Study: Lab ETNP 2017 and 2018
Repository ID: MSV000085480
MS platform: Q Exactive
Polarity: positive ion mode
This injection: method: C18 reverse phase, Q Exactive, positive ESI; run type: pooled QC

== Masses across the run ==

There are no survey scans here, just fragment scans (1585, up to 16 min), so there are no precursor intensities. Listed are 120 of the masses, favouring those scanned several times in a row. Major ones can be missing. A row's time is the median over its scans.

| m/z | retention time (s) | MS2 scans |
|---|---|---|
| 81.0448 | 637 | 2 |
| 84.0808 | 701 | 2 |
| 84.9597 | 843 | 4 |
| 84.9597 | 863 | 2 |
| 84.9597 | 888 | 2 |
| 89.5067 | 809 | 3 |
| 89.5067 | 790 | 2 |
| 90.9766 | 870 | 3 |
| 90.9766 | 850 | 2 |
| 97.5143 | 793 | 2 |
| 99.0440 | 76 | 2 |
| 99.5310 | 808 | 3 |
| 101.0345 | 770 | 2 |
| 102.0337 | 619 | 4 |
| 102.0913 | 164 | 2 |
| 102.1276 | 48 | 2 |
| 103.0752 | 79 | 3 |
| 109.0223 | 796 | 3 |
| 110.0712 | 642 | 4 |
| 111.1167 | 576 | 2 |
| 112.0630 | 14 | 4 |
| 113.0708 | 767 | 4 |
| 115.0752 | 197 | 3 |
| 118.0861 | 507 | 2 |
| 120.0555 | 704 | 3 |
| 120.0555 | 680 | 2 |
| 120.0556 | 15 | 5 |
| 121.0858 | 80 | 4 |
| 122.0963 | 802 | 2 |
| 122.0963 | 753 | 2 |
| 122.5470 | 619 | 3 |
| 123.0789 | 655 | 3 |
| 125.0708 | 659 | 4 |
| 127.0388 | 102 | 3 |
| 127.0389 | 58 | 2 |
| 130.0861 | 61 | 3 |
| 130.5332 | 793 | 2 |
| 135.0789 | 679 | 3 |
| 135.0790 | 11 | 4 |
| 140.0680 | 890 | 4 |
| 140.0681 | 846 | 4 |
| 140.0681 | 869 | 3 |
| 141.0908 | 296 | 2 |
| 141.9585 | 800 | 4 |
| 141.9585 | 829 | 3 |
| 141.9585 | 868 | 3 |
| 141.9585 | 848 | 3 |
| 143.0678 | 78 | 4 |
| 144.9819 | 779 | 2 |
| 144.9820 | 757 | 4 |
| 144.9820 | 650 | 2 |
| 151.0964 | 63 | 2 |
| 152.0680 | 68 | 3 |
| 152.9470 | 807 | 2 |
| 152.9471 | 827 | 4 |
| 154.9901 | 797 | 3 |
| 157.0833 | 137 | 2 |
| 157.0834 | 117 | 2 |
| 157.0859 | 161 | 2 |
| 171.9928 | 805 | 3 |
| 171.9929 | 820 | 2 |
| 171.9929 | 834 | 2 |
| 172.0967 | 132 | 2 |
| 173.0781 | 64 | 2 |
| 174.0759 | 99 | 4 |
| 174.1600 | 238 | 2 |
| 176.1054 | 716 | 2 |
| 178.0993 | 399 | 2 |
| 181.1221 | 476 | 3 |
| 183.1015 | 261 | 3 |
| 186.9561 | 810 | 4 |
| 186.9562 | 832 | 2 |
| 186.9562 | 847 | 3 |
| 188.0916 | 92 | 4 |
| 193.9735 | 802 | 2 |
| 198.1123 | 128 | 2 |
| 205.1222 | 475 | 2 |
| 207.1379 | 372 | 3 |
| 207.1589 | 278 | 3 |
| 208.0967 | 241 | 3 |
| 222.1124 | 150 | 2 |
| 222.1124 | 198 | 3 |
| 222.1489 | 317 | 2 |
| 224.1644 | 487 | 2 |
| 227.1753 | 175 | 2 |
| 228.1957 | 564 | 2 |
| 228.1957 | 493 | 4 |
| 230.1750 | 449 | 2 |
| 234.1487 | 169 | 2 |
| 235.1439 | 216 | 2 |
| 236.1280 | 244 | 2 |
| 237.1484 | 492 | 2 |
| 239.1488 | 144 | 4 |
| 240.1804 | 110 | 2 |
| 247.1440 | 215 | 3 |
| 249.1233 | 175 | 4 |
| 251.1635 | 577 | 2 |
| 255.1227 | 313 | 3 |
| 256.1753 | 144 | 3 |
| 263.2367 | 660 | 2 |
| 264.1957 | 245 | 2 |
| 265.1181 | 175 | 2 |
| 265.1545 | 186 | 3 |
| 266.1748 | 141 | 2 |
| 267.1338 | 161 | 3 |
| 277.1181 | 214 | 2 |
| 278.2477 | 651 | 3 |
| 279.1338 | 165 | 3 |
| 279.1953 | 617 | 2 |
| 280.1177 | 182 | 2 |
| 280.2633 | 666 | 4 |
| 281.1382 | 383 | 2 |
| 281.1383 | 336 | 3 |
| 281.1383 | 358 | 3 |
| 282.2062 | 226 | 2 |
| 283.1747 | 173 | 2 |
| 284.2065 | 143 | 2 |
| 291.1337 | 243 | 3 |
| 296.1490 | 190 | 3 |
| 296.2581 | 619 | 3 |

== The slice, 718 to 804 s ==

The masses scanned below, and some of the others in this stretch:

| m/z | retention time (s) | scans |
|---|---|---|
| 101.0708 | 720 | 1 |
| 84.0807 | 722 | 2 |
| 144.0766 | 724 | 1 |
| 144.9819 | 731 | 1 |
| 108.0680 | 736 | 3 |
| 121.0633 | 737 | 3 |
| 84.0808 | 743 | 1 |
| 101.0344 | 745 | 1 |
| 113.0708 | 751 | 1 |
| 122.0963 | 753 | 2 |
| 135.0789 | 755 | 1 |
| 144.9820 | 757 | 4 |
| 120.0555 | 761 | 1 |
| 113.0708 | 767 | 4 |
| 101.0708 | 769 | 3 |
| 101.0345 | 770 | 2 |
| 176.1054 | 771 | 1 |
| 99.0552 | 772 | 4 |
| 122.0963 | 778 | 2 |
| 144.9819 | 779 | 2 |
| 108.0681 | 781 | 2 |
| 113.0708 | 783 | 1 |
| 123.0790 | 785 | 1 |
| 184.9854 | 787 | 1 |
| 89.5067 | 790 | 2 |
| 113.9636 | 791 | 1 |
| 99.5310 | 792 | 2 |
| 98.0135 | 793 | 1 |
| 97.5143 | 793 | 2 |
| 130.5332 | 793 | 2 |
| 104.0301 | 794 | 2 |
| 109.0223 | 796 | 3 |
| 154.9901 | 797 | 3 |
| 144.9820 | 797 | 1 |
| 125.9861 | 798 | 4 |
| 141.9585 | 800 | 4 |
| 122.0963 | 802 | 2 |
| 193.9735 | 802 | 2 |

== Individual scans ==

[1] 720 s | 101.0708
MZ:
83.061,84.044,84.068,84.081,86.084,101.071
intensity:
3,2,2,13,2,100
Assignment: C4H9N2O+; most likely C4H8N2O as [M+H]+. No structure assigned.

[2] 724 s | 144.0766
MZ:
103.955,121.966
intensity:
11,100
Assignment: Ion formula probably C5H10N3O2+. Much of the strong signal is not assigned to this ion.

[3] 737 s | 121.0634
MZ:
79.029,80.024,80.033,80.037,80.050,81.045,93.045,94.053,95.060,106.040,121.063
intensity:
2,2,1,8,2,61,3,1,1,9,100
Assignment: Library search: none. No formula scored well. Small ions: 106.040 C5H4N3+, 81.045 C4H5N2+.

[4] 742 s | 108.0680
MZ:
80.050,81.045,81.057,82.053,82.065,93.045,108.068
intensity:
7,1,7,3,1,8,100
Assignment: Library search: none. No formula scored well. Losses from the precursor: HCN to 81.057. Small ions: 93.045 C5H5N2+, 81.045 C4H5N2+, 80.050 C5H6N+.

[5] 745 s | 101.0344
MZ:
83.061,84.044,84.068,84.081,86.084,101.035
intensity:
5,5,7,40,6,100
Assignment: C3H5N2O2+; most likely C3H4N2O2 as [M+H]+. No structure assigned.

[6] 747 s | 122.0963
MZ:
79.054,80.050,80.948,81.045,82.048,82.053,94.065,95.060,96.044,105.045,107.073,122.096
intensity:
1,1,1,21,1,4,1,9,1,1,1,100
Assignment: Ion formula probably C8H12N+.

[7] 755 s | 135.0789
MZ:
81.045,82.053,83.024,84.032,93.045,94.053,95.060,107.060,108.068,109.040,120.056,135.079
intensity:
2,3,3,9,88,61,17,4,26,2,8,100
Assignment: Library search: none. No formula scored well. Losses from the precursor: HCN to 108.068. Small ions: 120.056 C6H6N3+, 95.060 C5H7N2+, 93.045 C5H5N2+.

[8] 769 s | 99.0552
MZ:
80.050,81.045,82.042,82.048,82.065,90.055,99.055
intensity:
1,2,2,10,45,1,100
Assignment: Ion formula probably C4H7N2O+.

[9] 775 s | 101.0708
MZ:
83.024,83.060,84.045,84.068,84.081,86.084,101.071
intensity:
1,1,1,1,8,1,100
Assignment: C4H9N2O+; most likely C4H8N2O as [M+H]+. No structure assigned.

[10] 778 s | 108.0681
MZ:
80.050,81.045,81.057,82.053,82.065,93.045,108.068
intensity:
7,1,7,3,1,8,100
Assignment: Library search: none. No formula scored well. Losses from the precursor: HCN to 81.057. Small ions: 93.045 C5H5N2+, 81.045 C4H5N2+, 80.050 C5H6N+.

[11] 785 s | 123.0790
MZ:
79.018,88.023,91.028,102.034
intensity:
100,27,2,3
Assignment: C8H11O+; most likely C8H10O as [M+H]+. No structure assigned.
Ranked candidates for C8H10O [M+H]+: 14% 4-Methylbenzyl alcohol, Cc1ccc(CO)cc1 | 3% 3-methylbenzyl alcohol, Cc1cccc(CO)c1 | 3% Benzyl methyl ether, COCc1ccccc1 | 80% none of these
Annotated peaks: m/z 79.018 C5H3O+ loss of C3H8

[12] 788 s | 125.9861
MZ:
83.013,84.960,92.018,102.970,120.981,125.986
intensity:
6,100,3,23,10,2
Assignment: Likely calcium adduct ion: CaC3H4NO2+.

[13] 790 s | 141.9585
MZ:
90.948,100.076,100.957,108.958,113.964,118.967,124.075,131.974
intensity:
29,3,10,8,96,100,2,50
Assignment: Reads as inorganic or metal-containing ion.

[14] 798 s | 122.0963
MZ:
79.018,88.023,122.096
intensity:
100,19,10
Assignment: Ion formula probably C8H12N+. Much of the strong signal is not assigned to this ion.

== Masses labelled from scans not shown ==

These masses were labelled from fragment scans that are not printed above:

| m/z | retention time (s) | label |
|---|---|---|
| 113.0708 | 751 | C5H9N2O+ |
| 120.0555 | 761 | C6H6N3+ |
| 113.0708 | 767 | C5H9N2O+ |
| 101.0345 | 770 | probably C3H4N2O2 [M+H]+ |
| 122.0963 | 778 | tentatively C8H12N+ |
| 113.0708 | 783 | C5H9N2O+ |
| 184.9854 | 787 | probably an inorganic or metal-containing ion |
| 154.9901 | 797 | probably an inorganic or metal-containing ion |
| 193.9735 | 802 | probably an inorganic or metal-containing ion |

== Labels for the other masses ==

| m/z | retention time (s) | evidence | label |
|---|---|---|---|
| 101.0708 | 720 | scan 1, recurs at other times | probably C4H8N2O [M+H]+ (perhaps background, or a peak's tail) |
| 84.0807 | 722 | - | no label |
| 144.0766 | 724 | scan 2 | tentatively C5H10N3O2+ (the spectrum may be mixed) |
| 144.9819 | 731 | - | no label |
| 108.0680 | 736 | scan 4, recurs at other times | no label (perhaps background, or a peak's tail) |
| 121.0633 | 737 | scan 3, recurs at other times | no label (perhaps background, or a peak's tail) |
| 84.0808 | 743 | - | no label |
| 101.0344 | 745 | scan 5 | probably C3H4N2O2 [M+H]+ |
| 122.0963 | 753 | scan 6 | tentatively C8H12N+ |
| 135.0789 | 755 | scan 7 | no label |
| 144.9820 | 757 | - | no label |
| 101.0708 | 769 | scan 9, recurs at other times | probably C4H8N2O [M+H]+ (perhaps background, or a peak's tail) |
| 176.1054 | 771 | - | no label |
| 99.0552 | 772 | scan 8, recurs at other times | tentatively C4H7N2O+ (perhaps background, or a peak's tail) |
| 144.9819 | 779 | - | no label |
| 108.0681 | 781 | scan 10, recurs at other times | no label (perhaps background, or a peak's tail) |
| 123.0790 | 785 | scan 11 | probably C8H10O [M+H]+ |
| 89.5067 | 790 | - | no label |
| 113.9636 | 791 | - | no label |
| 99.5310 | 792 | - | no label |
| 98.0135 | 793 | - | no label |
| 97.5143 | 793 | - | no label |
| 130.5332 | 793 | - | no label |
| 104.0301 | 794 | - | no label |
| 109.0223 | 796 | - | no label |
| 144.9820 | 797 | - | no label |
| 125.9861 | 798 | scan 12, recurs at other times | probably a calcium adduct ion (perhaps background, or a peak's tail) |
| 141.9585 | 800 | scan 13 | probably an inorganic or metal-containing ion |
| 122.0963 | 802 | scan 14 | tentatively C8H12N+ (the spectrum may be mixed) |